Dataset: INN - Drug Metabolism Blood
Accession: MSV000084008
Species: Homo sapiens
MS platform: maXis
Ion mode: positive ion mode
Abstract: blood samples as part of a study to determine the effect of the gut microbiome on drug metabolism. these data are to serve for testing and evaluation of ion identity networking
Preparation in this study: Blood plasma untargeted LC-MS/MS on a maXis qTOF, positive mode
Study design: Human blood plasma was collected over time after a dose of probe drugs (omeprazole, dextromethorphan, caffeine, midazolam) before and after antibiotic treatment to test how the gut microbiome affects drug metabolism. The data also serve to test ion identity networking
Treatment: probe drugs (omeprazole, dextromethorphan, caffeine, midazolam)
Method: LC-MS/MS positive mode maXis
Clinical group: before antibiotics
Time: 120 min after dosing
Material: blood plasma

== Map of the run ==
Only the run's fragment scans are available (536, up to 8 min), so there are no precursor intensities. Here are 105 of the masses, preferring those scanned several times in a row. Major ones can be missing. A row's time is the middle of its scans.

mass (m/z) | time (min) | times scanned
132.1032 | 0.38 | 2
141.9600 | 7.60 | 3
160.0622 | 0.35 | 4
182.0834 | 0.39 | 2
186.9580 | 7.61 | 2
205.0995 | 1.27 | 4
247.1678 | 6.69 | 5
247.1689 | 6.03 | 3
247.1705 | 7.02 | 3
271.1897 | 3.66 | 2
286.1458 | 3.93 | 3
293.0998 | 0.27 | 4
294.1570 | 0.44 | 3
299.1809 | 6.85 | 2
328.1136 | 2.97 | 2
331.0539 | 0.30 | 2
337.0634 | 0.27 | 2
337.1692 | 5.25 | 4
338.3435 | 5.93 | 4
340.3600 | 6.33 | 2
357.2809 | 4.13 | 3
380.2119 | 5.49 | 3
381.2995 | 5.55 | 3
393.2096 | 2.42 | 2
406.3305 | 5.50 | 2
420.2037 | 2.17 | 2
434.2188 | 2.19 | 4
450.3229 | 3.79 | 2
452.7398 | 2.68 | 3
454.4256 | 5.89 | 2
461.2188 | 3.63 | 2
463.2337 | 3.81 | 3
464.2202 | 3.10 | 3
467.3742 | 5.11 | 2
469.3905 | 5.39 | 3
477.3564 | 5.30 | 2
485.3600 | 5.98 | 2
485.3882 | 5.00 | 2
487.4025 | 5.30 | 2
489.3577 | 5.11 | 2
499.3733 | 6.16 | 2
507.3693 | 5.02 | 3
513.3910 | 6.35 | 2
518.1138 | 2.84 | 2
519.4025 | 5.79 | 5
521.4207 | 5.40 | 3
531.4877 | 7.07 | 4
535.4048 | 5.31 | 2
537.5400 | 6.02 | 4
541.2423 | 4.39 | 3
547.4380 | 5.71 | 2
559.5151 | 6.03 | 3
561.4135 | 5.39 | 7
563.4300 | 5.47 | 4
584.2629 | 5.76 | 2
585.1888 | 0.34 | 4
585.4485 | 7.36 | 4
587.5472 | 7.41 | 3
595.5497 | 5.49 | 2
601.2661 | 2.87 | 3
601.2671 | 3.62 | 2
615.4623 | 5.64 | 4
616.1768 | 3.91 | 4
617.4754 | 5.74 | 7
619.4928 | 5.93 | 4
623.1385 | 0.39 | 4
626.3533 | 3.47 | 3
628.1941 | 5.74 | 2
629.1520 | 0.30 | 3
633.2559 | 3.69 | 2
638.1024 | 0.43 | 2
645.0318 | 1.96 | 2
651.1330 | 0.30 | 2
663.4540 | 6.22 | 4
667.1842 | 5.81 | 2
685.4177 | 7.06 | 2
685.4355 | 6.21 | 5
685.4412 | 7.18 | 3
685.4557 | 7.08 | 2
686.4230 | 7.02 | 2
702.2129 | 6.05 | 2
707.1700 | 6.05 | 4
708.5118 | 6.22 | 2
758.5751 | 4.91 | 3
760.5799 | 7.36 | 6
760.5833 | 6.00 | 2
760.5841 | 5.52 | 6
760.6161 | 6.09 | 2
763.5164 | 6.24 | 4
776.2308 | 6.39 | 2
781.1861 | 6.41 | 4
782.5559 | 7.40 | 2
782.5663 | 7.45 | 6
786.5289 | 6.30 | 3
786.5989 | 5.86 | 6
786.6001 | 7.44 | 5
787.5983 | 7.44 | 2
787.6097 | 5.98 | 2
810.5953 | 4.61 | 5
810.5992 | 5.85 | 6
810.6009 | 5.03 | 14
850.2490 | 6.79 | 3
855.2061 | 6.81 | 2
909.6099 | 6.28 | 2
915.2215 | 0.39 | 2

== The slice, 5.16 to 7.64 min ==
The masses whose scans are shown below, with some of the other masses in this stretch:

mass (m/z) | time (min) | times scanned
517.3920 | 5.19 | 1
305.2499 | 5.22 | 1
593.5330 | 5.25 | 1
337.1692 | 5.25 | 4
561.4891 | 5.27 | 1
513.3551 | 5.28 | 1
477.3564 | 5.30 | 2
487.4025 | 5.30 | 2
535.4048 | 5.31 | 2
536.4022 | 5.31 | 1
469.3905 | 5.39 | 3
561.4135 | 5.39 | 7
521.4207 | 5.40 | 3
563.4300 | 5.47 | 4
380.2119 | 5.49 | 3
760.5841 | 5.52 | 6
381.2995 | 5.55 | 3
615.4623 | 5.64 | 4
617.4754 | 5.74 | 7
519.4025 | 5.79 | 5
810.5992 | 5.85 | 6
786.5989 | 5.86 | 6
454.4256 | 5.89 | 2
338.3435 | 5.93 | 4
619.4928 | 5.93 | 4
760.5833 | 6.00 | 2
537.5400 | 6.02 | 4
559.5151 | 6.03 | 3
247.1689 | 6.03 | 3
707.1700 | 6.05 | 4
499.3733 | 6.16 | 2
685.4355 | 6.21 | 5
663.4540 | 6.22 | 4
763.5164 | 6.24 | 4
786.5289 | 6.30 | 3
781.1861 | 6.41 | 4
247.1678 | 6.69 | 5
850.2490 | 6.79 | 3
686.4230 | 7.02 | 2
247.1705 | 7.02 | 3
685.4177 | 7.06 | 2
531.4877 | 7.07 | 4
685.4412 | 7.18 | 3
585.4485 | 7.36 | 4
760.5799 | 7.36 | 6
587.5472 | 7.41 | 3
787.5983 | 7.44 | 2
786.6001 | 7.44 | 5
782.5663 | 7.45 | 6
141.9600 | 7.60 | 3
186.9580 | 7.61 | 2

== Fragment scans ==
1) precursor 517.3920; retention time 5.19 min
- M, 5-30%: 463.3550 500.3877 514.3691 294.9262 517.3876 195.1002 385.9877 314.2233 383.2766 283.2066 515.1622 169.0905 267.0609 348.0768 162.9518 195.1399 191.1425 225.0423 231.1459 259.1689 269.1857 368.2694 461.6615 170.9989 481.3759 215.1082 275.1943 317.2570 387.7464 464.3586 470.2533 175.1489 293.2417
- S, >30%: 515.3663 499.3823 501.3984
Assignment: Precursor loses H2O to 499.3823. Tentative composition C32H53O5+. A better scan would help confirm this.

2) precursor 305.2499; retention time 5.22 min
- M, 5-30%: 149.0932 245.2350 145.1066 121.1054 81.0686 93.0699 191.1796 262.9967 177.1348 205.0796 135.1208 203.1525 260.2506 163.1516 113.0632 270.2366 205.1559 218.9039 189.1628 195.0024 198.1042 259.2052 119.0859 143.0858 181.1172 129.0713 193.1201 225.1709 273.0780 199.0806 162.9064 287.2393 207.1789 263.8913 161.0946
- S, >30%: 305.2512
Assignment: Precursor loses H2O to 287.2393. Assigned ions: 191.1796 C14H23+, 189.1628 C14H21+, 93.0699 C7H9+, 81.0686 C6H9+. Tentative composition C20H33O2+.

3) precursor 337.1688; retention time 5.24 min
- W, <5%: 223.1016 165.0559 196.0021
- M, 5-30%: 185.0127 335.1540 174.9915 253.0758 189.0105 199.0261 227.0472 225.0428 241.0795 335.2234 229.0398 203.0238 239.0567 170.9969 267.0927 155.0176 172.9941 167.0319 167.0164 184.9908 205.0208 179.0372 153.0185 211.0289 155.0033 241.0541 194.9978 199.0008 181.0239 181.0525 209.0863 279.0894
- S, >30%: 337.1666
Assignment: Formula: undetermined. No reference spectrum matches.

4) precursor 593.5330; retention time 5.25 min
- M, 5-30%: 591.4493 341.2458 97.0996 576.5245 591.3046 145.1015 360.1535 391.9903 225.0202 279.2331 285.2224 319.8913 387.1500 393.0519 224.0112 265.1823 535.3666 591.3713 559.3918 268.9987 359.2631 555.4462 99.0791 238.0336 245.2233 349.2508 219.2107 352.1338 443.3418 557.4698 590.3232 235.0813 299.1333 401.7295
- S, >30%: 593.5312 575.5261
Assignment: Precursor loses H2O to 575.5261. Low-mass fragments fit 97.0996 C7H13+. Formula: undetermined. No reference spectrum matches.

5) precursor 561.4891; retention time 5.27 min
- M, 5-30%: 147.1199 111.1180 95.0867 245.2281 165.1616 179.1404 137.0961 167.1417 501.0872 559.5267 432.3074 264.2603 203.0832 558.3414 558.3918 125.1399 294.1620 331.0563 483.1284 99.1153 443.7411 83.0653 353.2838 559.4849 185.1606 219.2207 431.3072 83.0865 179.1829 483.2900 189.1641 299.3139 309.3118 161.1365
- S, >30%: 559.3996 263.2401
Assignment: Tentative composition C36H65O4+.

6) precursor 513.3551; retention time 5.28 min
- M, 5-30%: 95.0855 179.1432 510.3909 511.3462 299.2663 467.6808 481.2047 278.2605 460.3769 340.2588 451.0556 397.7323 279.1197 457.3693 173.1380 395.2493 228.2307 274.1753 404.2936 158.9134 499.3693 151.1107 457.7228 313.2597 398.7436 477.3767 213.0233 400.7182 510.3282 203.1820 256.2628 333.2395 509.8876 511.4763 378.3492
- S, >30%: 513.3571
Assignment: Tentative composition C30H50NaO5+. A better scan would help confirm this. Much of the strong signal is not assigned to this ion.

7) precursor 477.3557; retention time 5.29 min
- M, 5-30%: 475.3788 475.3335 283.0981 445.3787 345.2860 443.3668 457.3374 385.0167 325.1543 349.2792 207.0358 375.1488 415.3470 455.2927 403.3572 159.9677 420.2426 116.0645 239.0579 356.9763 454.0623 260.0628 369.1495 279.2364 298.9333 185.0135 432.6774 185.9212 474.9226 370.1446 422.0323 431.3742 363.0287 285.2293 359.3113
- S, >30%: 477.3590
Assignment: Precursor loses C2H2O3 to 403.3572. Tentative composition C29H49O5+. A better scan would help confirm this.

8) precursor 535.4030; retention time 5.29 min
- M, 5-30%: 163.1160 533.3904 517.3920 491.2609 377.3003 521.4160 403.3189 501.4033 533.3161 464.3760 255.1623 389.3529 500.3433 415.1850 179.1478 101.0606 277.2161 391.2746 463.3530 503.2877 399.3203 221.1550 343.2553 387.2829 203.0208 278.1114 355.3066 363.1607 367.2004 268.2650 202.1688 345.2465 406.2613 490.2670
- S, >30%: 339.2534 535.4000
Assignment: Precursor loses H2O to 517.3920. Tentative composition C32H55O6+. A better scan would help confirm this. Much of the strong signal is not assigned to this ion.

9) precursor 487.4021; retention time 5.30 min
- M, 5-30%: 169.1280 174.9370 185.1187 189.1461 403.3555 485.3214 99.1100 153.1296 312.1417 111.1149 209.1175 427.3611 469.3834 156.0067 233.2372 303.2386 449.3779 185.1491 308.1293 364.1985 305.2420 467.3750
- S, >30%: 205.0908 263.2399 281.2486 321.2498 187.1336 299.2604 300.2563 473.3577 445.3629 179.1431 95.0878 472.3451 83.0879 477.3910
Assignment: Composition C28H55O6+; not identified further. A better scan would help confirm this. Much of the strong signal is not assigned to this ion.

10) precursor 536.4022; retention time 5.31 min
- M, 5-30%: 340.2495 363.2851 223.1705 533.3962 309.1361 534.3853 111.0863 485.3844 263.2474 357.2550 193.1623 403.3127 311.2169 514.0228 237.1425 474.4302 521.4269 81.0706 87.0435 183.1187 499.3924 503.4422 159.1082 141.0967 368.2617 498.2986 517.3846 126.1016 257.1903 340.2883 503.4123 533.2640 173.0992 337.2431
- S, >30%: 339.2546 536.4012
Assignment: Low-mass fragments fit 87.0435 C4H7O2+, 81.0706 C6H9+. Formula: undetermined. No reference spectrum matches.

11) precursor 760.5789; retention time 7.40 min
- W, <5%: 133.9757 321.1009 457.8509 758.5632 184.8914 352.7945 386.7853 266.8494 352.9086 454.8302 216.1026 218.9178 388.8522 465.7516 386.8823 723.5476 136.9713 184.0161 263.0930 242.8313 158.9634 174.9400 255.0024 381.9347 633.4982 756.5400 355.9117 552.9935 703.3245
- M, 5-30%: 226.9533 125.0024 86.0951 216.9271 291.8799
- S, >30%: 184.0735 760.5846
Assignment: Likely the lipid PC 34:1 (C42H82NO8P, [M+H]+). A better scan would help confirm this.

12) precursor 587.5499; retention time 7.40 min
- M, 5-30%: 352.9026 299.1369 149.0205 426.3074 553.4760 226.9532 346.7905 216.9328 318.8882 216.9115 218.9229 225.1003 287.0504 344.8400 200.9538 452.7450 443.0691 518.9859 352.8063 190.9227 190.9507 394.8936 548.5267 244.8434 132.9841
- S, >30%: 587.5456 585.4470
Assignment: Composition C36H72N2NaO2+; not identified further. Another ion of the same compound would help confirm this. Much of the strong signal is not assigned to this ion.

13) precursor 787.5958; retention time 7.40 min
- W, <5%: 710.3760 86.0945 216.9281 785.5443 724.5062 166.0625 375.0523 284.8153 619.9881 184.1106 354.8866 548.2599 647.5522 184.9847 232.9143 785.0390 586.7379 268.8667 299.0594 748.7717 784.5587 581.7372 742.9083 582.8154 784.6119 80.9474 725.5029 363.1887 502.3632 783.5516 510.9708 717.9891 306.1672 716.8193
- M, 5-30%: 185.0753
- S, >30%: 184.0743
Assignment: Assigned ions: 166.0625 C5H13NO3P+, 86.0945 C5H12N+. Tentative composition C43H84N2O8P+.

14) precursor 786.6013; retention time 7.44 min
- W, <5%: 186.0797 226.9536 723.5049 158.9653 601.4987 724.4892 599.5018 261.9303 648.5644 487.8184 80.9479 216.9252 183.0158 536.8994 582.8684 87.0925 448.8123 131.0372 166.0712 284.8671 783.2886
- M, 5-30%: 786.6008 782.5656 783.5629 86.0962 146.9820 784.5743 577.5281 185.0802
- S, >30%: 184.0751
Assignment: Composition C44H85NO8P+; not identified further. Class: Glycerophospholipids. A better scan would help confirm this.

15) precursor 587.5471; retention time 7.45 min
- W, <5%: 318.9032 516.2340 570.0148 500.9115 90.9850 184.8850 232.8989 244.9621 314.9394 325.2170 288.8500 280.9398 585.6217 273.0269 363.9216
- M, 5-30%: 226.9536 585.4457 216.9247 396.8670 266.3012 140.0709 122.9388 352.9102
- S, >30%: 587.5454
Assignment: Tentative composition C36H72N2NaO2+. Another ion of the same compound would help confirm this.

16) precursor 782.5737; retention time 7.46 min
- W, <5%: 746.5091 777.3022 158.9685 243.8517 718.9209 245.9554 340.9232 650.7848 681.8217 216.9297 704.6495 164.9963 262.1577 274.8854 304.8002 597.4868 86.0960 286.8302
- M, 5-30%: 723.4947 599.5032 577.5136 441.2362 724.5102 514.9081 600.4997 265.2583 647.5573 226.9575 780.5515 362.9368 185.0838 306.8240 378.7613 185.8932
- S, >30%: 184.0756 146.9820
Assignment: Precursor loses C3H9N to 723.4947. C44H81NO8P+; most likely C44H80NO8P as [M+H]+. No structure assigned. Class: Glycerophospholipids.

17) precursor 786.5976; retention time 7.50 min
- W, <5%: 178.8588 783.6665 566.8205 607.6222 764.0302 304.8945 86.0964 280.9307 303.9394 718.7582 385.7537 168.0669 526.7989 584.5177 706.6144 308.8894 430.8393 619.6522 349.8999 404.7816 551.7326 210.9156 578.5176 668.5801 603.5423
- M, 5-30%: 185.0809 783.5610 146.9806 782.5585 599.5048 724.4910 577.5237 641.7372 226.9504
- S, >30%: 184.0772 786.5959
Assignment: Tentative composition C44H85NO8P+. Class: Glycerophospholipids.

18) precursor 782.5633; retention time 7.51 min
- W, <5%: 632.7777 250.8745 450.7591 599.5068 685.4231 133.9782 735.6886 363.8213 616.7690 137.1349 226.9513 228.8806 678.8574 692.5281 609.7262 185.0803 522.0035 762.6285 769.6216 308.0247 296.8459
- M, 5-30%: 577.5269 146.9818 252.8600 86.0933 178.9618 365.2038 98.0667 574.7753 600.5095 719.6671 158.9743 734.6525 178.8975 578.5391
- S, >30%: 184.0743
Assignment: Tentative composition C42H82NNaO8P+. Class: Glycerophospholipids.

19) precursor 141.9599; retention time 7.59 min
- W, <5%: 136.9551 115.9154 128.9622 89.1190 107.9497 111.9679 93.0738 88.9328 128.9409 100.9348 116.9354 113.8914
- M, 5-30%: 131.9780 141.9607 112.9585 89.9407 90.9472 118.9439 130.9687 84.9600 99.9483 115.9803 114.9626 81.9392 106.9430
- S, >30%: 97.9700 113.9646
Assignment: Likely inorganic or metal-containing ion.

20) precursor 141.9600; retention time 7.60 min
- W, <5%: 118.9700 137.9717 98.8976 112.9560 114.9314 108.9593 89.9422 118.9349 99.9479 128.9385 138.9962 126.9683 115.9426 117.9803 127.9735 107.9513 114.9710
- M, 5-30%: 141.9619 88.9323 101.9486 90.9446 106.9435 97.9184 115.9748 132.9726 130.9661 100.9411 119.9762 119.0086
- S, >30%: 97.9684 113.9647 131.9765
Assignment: Likely inorganic or metal-containing ion.

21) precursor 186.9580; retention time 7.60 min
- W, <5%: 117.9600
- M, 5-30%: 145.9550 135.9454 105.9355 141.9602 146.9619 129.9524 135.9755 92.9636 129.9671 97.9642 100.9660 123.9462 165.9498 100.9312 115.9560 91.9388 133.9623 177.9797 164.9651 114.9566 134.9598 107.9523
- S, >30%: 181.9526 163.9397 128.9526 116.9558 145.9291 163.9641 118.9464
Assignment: Likely inorganic or metal-containing ion.

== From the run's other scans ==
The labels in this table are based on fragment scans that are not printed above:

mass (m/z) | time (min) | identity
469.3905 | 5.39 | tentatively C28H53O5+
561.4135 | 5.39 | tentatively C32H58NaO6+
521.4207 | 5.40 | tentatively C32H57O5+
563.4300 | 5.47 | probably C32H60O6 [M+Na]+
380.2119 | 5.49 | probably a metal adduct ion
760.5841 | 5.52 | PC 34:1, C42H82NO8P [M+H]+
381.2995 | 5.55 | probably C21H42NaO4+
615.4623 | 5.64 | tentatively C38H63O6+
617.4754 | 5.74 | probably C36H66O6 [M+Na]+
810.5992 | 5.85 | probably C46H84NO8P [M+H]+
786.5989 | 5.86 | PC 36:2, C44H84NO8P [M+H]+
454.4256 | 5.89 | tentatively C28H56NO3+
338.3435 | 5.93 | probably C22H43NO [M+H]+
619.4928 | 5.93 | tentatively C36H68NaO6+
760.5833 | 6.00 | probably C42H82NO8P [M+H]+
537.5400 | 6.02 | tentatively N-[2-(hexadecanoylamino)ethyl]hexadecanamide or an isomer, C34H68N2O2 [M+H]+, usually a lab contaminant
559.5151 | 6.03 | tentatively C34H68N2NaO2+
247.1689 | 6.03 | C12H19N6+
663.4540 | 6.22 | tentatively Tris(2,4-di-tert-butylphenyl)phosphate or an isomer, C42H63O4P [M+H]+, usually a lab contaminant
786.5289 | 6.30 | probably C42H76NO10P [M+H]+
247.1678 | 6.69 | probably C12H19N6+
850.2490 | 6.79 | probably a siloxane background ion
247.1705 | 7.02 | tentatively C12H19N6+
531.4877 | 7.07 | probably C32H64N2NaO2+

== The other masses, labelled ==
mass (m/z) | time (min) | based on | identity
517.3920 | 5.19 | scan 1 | tentatively C32H53O5+
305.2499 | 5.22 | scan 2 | tentatively C20H33O2+
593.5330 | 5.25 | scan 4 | no label
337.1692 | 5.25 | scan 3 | no label
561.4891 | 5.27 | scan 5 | tentatively C36H65O4+
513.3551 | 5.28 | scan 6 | tentatively C30H50NaO5+ (the spectrum may be mixed)
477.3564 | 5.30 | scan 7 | tentatively C29H49O5+
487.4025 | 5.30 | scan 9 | probably C28H55O6+ (the spectrum may be mixed)
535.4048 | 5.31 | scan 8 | tentatively C32H55O6+ (the spectrum may be mixed)
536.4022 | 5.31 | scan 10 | no label
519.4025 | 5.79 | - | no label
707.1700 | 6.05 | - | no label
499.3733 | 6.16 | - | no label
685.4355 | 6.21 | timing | probably [M+Na]+ of the molecule that gives 663.4540 (tentatively Tris(2,4-di-tert-butylphenyl)phosphate or an isomer), usually a lab contaminant
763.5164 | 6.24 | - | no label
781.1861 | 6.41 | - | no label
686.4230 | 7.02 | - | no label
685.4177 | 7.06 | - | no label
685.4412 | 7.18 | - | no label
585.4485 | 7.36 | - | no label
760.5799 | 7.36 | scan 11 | likely PC 34:1, C42H82NO8P [M+H]+
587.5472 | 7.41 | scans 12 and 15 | probably C36H72N2NaO2+ (the spectrum may be mixed)
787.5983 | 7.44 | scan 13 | tentatively C43H84N2O8P+
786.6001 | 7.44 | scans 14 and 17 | probably C44H85NO8P+
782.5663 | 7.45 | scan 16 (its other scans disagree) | probably C44H80NO8P [M+H]+
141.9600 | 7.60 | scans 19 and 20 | probably an inorganic or metal-containing ion
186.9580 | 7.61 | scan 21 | probably an inorganic or metal-containing ion

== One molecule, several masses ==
- At 6.22 min, 2 masses probably come from one molecule, tentatively Tris(2,4-di-tert-butylphenyl)phosphate or an isomer (C42H63O4P), usually a lab contaminant: 663.4540 [M+H]+ and 685.4355 [M+Na]+.